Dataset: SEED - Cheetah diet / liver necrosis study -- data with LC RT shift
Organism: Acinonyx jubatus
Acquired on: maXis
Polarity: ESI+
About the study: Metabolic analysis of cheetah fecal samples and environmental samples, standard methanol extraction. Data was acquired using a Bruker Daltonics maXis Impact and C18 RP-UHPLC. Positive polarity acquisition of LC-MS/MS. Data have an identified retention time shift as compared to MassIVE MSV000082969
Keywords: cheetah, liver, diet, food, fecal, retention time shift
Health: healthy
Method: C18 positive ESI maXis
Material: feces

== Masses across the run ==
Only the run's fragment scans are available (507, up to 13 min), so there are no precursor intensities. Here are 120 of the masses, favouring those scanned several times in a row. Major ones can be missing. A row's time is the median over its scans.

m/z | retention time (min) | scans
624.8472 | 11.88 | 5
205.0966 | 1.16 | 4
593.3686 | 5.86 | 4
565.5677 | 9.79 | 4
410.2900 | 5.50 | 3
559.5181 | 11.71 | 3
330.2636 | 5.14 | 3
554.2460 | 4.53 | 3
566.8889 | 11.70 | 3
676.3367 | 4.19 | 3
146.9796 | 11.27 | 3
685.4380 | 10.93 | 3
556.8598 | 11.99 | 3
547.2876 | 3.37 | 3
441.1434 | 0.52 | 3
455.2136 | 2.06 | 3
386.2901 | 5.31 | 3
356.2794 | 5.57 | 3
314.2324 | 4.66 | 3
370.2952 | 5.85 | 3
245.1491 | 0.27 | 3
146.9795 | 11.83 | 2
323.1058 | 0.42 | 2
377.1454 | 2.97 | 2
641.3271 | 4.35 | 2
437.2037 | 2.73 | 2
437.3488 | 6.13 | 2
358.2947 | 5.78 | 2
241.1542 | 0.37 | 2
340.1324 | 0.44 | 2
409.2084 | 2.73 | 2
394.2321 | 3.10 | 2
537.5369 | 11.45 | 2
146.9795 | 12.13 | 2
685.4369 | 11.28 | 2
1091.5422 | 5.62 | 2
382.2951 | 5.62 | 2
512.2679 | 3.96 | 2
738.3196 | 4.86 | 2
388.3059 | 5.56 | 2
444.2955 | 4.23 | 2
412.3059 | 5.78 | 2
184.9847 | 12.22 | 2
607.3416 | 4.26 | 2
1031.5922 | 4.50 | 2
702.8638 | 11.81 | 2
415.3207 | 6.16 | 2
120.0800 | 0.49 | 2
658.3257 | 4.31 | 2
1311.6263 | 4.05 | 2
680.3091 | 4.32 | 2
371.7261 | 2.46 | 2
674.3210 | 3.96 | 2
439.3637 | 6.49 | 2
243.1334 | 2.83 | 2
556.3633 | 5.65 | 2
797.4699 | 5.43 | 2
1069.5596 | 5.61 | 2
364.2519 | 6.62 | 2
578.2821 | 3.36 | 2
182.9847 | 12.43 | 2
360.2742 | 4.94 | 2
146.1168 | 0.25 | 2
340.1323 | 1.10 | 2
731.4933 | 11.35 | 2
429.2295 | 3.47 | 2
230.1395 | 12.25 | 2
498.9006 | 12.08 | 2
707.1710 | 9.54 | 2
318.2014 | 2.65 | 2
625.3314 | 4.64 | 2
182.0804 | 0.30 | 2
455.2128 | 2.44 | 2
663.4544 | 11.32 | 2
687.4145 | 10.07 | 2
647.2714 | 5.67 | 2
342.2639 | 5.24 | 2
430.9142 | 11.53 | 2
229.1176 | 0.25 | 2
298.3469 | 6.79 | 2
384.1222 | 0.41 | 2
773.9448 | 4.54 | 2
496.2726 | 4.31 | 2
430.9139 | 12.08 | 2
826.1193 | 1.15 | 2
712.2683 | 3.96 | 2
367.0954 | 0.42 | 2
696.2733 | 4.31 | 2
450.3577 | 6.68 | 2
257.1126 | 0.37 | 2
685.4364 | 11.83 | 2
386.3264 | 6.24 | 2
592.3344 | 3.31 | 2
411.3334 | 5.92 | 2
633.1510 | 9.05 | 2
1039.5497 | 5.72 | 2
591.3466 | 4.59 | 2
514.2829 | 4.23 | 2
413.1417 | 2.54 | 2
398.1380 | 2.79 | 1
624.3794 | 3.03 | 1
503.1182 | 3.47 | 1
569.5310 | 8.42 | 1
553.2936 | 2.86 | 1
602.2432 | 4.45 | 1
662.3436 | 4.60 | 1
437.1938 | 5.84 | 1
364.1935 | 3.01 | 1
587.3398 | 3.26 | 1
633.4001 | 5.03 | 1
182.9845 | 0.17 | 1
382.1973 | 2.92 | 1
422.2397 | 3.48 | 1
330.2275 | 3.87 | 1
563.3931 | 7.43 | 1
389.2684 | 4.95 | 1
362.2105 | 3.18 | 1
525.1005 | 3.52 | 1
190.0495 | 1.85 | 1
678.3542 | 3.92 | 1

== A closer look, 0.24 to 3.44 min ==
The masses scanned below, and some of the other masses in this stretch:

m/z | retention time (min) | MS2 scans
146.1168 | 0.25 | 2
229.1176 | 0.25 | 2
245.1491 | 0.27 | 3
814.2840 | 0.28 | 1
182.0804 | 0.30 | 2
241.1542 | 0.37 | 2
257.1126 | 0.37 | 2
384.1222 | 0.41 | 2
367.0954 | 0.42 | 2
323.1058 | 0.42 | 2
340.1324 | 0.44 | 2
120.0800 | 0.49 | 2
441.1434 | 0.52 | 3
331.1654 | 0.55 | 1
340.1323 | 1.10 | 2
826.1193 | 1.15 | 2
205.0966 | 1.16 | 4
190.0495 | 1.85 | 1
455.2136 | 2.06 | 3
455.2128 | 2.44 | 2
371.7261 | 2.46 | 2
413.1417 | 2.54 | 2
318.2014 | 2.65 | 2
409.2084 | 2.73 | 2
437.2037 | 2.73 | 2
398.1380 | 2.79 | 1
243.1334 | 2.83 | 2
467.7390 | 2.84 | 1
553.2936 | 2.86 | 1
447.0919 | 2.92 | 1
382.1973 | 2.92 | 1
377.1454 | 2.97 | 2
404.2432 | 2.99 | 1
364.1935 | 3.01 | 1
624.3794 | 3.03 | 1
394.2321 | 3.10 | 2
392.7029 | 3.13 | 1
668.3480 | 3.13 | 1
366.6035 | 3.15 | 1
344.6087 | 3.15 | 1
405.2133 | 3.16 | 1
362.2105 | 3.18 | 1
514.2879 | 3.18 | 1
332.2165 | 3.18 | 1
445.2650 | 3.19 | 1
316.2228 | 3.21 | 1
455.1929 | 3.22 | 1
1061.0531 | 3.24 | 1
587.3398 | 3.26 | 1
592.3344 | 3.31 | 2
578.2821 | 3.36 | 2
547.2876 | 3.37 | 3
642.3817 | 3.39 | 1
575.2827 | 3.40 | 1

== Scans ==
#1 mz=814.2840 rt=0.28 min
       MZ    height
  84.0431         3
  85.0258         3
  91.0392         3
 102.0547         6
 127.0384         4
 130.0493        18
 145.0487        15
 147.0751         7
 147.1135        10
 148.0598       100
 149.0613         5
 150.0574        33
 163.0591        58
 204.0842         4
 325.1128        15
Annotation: Fragments with one fitting formula: 147.0751 C5H11N2O3+, 130.0493 C5H8NO3+, 102.0547 C4H8NO2+. No confident formula. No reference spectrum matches.

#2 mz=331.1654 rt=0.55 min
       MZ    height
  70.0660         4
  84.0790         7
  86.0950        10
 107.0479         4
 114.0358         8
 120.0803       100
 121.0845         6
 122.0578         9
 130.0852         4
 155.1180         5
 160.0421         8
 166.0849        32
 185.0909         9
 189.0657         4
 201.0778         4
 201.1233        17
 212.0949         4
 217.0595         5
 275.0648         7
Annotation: Ion C18H23N2O4+, likely [M+H]+ of C18H22N2O4; structure open.
Annotated peaks: m/z 217.0595 C11H9N2O3+; m/z 201.1233 C9H17N2O3+; m/z 189.0657 C10H9N2O2+; m/z 185.0909 C8H13N2O3+; m/z 166.0849 C9H12NO2+; m/z 155.1180 C8H15N2O+; m/z 130.0852 C6H12NO2+; m/z 120.0803 C8H10N+; m/z 107.0479 C7H7O+

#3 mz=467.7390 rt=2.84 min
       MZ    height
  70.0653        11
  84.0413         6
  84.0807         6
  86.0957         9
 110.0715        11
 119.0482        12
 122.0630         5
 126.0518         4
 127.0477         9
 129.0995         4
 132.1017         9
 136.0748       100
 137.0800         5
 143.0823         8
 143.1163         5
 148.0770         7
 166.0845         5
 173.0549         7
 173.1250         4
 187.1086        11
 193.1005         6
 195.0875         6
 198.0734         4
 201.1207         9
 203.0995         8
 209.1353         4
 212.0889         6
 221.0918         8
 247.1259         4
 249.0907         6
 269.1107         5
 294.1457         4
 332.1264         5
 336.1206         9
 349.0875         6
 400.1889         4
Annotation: Fragments with one fitting formula: 173.0549 C6H9N2O4+, 132.1017 C6H14NO2+, 86.0957 C5H12N+, 84.0807 C5H10N+, 70.0653 C4H8N+. No confident formula. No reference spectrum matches.

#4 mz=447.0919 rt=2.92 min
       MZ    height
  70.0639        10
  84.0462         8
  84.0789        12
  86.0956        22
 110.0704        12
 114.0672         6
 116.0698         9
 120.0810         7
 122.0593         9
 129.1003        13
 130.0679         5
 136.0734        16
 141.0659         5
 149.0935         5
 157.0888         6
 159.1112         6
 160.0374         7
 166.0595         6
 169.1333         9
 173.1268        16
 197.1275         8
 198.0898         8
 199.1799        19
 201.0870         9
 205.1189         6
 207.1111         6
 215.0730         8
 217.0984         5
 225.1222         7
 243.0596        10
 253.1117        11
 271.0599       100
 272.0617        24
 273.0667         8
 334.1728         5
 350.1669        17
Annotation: Mass differences fit C6H8O6 to 271.0599. Fragments with one fitting formula: 169.1333 C9H17N2O+, 120.0810 C8H10N+, 116.0698 C5H10NO2+, 110.0704 C5H8N3+, 86.0956 C5H12N+. No confident formula. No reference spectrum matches.

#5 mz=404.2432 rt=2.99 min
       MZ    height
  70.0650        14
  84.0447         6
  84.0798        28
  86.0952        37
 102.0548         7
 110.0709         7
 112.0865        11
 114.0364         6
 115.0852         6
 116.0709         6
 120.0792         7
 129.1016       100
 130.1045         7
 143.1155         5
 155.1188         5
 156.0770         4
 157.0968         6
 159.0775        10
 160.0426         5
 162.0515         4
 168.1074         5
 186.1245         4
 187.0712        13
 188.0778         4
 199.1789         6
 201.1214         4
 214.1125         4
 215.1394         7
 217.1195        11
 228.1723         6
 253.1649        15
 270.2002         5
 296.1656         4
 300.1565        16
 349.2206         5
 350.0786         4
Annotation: Fragments with one fitting formula: 157.0968 C7H13N2O2+, 116.0709 C5H10NO2+, 112.0865 C5H10N3+, 102.0548 C4H8NO2+, 84.0798 C5H10N+, 84.0447 C4H6NO+, 70.0650 C4H8N+. No confident formula. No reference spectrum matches.

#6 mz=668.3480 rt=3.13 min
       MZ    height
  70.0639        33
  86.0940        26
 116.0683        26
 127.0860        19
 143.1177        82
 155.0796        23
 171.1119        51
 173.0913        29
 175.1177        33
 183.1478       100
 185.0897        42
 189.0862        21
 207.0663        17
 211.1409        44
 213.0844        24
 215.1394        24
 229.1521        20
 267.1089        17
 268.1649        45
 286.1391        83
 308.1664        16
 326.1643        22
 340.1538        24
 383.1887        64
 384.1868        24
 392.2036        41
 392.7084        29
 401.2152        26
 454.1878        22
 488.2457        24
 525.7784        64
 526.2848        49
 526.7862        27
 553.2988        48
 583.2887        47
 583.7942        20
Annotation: Fragments with one fitting formula: 173.0913 C7H13N2O3+, 143.1177 C7H15N2O+. No confident formula. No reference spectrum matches.

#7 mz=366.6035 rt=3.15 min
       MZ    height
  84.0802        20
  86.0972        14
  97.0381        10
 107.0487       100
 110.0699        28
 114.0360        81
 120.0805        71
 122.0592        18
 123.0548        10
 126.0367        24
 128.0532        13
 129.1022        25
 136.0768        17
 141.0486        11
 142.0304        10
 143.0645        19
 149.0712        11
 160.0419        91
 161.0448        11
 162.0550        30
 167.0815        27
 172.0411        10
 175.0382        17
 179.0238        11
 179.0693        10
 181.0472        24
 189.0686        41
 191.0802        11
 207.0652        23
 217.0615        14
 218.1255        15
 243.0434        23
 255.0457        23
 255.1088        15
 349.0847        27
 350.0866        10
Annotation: Fragments with one fitting formula: 129.1022 C6H13N2O+, 120.0805 C8H10N+, 84.0802 C5H10N+. No confident formula. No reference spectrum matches.

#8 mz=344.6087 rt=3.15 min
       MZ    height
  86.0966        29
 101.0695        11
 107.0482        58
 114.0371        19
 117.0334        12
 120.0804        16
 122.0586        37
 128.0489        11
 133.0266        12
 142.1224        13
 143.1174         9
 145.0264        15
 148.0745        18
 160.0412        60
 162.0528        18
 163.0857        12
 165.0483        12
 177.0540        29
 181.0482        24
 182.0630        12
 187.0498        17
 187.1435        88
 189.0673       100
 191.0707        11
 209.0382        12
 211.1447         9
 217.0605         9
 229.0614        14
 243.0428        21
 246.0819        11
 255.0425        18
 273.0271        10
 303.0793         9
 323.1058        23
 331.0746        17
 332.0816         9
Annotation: Fragments with one fitting formula: 143.1174 C7H15N2O+, 142.1224 C8H16NO+, 128.0489 C9H6N+, 120.0804 C8H10N+, 86.0966 C5H12N+. No confident formula. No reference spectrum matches.

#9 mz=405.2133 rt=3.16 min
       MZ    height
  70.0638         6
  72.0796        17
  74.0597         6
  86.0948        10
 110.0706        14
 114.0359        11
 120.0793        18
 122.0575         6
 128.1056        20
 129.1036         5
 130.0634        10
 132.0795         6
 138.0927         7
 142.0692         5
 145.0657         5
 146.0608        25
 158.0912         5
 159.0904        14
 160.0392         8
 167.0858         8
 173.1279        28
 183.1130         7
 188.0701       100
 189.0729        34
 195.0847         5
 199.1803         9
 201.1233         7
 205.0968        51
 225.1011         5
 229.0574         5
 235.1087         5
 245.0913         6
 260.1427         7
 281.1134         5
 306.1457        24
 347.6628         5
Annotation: Likely CC(C)C(N)C(=O)NC(C(=O)NC(Cc1c[nH]c2ccccc12)C(=O)O)C(C)O or a close isomer (C20H28N4O5, [M+H]+). Likely class: Polypeptides.
Annotated peaks: m/z 281.1134 C13H17N2O5+; m/z 260.1427 C19H18N+; m/z 245.0913 C13H13N2O3+; m/z 225.1011 C14H13N2O+; m/z 205.0968 C11H13N2O2+; m/z 201.1233 C9H17N2O3+; m/z 199.1803 C11H23N2O+; m/z 188.0701 C11H10NO2+; m/z 183.1130 C9H15N2O2+; m/z 173.1279 C8H17N2O2+; m/z 167.0858 C13H11+; m/z 160.0392 C9H6NO2+; m/z 159.0904 C10H11N2+; m/z 158.0912 C6H12N3O2+; m/z 132.0795 C9H10N+; m/z 128.1056 C7H14NO+; m/z 110.0706 C5H8N3+; m/z 74.0597 C3H8NO+; m/z 72.0796 C4H10N+

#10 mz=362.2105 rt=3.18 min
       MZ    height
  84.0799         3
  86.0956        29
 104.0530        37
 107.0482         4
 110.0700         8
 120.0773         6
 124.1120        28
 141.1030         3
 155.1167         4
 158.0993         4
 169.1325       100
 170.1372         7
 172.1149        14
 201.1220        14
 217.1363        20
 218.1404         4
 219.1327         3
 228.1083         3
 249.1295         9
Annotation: Ion C16H32N3O4S+, likely [M+H]+ of C16H31N3O4S; structure open.
Annotated peaks: m/z 249.1295 C15H21OS+; m/z 217.1363 C10H21N2OS+; m/z 201.1220 C9H17N2O3+; m/z 172.1149 C9H18NS+; m/z 169.1325 C9H17N2O+; m/z 158.0993 C8H16NS+; m/z 124.1120 C8H14N+; m/z 110.0700 C5H8N3+; m/z 104.0530 C4H10NS+; m/z 86.0956 C5H12N+
Structure candidates for C16H31N3O4S [M+H]+, most likely first: Met-Ile-Val, CCC(C)C(NC(=O)C(N)CCSC)C(=O)NC(C(=O)O)C(C)C: 0.04; Ile-Met-Val, CCC(C)C(N)C(=O)NC(CCSC)C(=O)NC(C(=O)O)C(C)C: 0.03; Leu-Met-Val, CSCCC(NC(=O)C(N)CC(C)C)C(=O)NC(C(=O)O)C(C)C: 0.03; none of these: 0.90

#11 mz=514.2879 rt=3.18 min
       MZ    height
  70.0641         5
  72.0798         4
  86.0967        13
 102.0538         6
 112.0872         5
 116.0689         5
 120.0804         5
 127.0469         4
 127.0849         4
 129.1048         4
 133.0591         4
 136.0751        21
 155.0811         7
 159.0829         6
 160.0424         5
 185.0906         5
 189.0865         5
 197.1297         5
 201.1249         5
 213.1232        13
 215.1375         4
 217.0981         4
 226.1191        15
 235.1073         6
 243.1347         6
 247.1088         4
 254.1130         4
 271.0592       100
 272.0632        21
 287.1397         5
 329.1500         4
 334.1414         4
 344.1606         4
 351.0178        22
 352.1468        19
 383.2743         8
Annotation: Fragments with one fitting formula: 155.0811 C7H11N2O2+, 120.0804 C8H10N+, 102.0538 C4H8NO2+, 86.0967 C5H12N+, 70.0641 C4H8N+. No confident formula. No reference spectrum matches.

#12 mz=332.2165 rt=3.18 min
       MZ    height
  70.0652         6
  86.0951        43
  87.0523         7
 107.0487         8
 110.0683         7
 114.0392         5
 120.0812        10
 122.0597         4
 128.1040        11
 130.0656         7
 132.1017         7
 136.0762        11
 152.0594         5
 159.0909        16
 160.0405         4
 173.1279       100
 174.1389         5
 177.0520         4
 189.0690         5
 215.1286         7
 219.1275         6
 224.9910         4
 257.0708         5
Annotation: Ion C15H30N3O5+, likely [M+H]+ of C15H29N3O5; structure open. This scan alone may not settle the call.
Annotated peaks: m/z 173.1279 C8H17N2O2+; m/z 159.0909 C10H11N2+; m/z 136.0762 C8H10NO+; m/z 132.1017 C6H14NO2+; m/z 130.0656 C9H8N+; m/z 122.0597 C7H8NO+; m/z 120.0812 C8H10N+; m/z 107.0487 C7H7O+; m/z 70.0652 C4H8N+
Structure candidates for C15H29N3O5 [M+H]+, most likely first: Val-Thr-Ile, CCC(C)C(NC(=O)C(NC(=O)C(N)C(C)C)C(C)O)C(=O)O: 0.08; Val-Thr-Leu, CC(C)CC(NC(=O)C(NC(=O)C(N)C(C)C)C(C)O)C(=O)O: 0.03; none of these: 0.89

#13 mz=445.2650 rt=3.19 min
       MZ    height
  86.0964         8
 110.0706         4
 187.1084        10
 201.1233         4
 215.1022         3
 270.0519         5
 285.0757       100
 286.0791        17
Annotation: Composition C20H37N4O7+; not identified further. This scan alone may not settle the call. Some main peaks are unassigned, so the spectrum may be mixed.

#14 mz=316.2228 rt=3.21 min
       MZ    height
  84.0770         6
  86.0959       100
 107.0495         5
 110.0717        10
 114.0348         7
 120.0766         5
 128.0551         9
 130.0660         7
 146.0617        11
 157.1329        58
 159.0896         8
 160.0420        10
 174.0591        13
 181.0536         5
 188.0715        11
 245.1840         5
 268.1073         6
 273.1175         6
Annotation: Best ion formula, uncertain: C15H30N3O4+. This scan alone may not settle the call.
Annotated peaks: m/z 245.1840 C12H25N2O3+ (C3H5NO lost); m/z 157.1329 C8H17N2O+; m/z 120.0766 C3H10N3O2+; m/z 110.0717 C5H8N3+; m/z 107.0495 C7H7O+; m/z 86.0959 C5H12N+

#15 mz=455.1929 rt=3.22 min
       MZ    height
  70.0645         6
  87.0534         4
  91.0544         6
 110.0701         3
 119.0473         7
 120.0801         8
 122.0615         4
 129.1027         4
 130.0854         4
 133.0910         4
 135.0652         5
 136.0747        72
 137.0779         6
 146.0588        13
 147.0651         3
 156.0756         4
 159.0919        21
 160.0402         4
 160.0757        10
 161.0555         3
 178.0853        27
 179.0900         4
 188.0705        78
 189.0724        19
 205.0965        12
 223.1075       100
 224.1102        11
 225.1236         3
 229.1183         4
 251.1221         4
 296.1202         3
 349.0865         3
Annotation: Likely NC(CO)C(=O)NC(Cc1ccc(O)cc1)C(=O)NC(Cc1c[nH]c2ccccc12)C(=O)O or a close isomer (C23H26N4O6, [M+H]+).
Annotated peaks: m/z 223.1075 C11H15N2O3+; m/z 205.0965 C11H13N2O2+; m/z 188.0705 C11H10NO2+; m/z 178.0853 C10H12NO2+; m/z 160.0757 C10H10NO+; m/z 159.0919 C10H11N2+; m/z 146.0588 C9H8NO+; m/z 136.0747 C8H10NO+; m/z 130.0854 C6H12NO2+; m/z 129.1027 C6H13N2O+; m/z 120.0801 C8H10N+; m/z 91.0544 C7H7+; m/z 70.0645 C4H8N+

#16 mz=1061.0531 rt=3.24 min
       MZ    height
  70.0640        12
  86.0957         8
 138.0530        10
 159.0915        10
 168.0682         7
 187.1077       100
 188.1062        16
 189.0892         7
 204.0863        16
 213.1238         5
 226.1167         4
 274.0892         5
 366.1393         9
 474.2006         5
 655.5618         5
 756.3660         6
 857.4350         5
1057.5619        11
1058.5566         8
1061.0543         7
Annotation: Fragments with one fitting formula: 159.0915 C10H11N2+, 86.0957 C5H12N+, 70.0640 C4H8N+. No confident formula. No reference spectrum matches.

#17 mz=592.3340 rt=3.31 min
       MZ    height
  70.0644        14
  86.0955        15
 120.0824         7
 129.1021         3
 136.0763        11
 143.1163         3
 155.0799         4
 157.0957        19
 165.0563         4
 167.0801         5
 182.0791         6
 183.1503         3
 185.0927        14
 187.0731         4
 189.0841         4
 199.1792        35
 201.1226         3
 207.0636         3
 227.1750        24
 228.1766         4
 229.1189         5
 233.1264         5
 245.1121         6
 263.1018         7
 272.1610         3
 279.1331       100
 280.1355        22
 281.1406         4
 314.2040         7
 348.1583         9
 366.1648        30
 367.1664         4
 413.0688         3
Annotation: Ion C29H46N5O8+, likely [M+H]+ of C29H45N5O8; structure open. Likely class: Polypeptides.
Annotated peaks: m/z 366.1648 C17H24N3O6+; m/z 279.1331 C14H19N2O4+; m/z 263.1018 C13H15N2O4+; m/z 245.1121 C10H17N2O5+; m/z 227.1750 C12H23N2O2+; m/z 199.1792 C11H23N2O+; m/z 167.0801 C8H11N2O2+; m/z 157.0957 C7H13N2O2+; m/z 86.0955 C5H12N+; m/z 70.0644 C4H8N+
Structure candidates for C29H45N5O8 [M+H]+, most likely first: CCC(C)C(N)C(=O)NC(C(=O)NC(CO)C(=O)N1CCCC1C(=O)NC(Cc1ccc(O)cc1)C(=O)O)C(C)CC (in silico): 0.05; CC(C)CC(N)C(=O)NC(CC(C)C)C(=O)NC(CO)C(=O)N1CCCC1C(=O)NC(Cc1ccc(O)cc1)C(=O)O (in silico): 0.04; CCC(C)C(NC(=O)C(N)CC(C)C)C(=O)NC(CO)C(=O)N1CCCC1C(=O)NC(Cc1ccc(O)cc1)C(=O)O (in silico): 0.03; none of these: 0.88

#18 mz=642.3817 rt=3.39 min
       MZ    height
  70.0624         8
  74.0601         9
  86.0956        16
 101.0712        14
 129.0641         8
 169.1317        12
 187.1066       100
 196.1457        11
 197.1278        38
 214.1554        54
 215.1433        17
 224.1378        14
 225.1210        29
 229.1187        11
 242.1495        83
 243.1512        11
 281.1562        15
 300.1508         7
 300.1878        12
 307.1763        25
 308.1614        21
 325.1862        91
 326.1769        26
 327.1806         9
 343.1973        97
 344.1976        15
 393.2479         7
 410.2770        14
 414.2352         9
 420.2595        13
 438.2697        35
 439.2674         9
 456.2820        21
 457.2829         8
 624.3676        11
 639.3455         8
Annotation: Ion C29H52N7O9+, likely [M+H]+ of C29H51N7O9; structure open.
Annotated peaks: m/z 624.3676 C29H50N7O8+ (H2O lost); m/z 439.2674 C24H39O7+; m/z 410.2770 C22H38N2O5+•; m/z 343.1973 C15H27N4O5+; m/z 326.1769 C9H24N7O6+; m/z 308.1614 C16H18N7+; m/z 307.1763 C15H23N4O3+; m/z 300.1878 C9H26N5O6+; m/z 300.1508 C8H22N5O7+; m/z 281.1562 C8H21N6O5+; m/z 242.1495 C11H20N3O3+; m/z 229.1187 C11H13N6+; m/z 224.1378 C11H18N3O2+; m/z 215.1433 C15H19O+; m/z 197.1278 C10H17N2O2+; m/z 187.1066 C8H15N2O3+; m/z 101.0712 C4H9N2O+; m/z 86.0956 C5H12N+; m/z 74.0601 C3H8NO+

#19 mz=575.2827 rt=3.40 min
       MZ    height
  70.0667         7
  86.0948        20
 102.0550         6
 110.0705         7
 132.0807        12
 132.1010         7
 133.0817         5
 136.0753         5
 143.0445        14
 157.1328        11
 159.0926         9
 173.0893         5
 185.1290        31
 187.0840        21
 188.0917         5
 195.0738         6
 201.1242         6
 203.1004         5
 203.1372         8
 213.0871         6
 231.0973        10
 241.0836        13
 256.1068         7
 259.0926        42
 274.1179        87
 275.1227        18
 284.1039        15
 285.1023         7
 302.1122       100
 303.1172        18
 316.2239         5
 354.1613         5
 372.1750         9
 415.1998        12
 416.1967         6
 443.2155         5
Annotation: Ion C27H39N6O8+, likely [M+H]+ of C27H38N6O8; structure open.
Annotated peaks: m/z 416.1967 C25H26N3O3+; m/z 372.1750 C16H26N3O7+; m/z 354.1613 C11H24N5O8+; m/z 302.1122 C15H16N3O4+; m/z 274.1179 C14H16N3O3+; m/z 256.1068 C14H14N3O2+; m/z 157.1328 C8H17N2O+; m/z 143.0445 C5H7N2O3+; m/z 136.0753 C8H10NO+; m/z 132.1010 C6H14NO2+; m/z 132.0807 C9H10N+; m/z 110.0705 C5H8N3+; m/z 102.0550 C4H8NO2+
Structure candidates for C27H38N6O8 [M+H]+, most likely first: CC(C)CC(NC(=O)C(Cc1c[nH]c2ccccc12)NC(=O)C(N)CC(=O)O)C(=O)NC(C)C(=O)NC(C)C(=O)O (in silico): 0.10; none of these: 0.90

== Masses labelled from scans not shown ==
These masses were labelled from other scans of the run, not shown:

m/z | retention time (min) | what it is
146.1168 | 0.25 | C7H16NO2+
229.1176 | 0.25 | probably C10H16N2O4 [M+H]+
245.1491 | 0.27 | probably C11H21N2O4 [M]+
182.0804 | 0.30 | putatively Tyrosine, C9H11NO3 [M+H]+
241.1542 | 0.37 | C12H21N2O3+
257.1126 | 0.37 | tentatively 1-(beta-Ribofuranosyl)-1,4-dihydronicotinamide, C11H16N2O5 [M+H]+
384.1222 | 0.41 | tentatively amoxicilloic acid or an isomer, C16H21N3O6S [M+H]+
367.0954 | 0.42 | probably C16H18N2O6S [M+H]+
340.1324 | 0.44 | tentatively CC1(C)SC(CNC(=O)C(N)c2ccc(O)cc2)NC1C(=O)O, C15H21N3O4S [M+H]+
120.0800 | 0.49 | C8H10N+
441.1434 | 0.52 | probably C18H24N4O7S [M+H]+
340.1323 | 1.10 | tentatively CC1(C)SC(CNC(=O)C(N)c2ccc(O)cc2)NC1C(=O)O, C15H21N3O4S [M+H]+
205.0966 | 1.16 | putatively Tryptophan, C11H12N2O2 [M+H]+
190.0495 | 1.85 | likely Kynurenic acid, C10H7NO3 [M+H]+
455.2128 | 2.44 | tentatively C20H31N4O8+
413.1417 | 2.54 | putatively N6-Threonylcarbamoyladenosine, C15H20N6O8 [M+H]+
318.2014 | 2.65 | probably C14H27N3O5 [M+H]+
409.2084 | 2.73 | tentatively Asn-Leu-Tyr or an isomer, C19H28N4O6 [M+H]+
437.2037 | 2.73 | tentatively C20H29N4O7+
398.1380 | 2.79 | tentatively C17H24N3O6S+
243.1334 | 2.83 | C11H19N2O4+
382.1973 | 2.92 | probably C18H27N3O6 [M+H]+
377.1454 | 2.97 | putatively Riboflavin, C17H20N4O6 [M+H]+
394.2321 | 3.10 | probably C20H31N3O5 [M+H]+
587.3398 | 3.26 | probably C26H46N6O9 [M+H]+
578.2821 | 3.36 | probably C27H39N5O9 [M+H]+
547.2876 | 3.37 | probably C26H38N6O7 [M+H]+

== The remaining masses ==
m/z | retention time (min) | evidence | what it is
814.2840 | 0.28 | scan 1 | unknown
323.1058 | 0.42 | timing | probably [M+H-NH3]+ of the molecule that gives 340.1324 (tentatively CC1(C)SC(CNC(=O)C(N)c2ccc(O)cc2)NC1C(=O)O)
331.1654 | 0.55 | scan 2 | probably C18H22N2O4 [M+H]+
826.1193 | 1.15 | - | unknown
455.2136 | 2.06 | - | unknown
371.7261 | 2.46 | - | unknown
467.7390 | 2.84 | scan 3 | unknown
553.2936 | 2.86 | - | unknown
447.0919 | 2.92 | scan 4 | unknown
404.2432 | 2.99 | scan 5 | unknown
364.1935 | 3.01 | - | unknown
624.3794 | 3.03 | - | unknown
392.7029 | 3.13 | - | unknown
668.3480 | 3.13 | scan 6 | unknown
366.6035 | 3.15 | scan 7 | unknown
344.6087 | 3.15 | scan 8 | unknown
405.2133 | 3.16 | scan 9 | likely CC(C)C(N)C(=O)NC(C(=O)NC(Cc1c[nH]c2ccccc12)C(=O)O)C(C)O or an isomer, C20H28N4O5 [M+H]+
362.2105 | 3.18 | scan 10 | probably C16H31N3O4S [M+H]+
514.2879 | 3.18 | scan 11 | unknown
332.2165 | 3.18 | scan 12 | probably C15H29N3O5 [M+H]+
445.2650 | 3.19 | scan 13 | probably C20H37N4O7+ (the spectrum may be mixed)
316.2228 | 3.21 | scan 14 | tentatively C15H30N3O4+
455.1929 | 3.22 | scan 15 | likely NC(CO)C(=O)NC(Cc1ccc(O)cc1)C(=O)NC(Cc1c[nH]c2ccccc12)C(=O)O or an isomer, C23H26N4O6 [M+H]+
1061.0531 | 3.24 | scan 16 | unknown
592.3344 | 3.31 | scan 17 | probably C29H45N5O8 [M+H]+
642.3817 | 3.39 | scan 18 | probably C29H51N7O9 [M+H]+
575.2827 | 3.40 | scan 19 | probably C27H38N6O8 [M+H]+

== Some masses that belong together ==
- At 0.44 min, 2 masses probably come from one molecule, tentatively CC1(C)SC(CNC(=O)C(N)c2ccc(O)cc2)NC1C(=O)O (C15H21N3O4S): 340.1324 [M+H]+ and 323.1058 [M+H-NH3]+.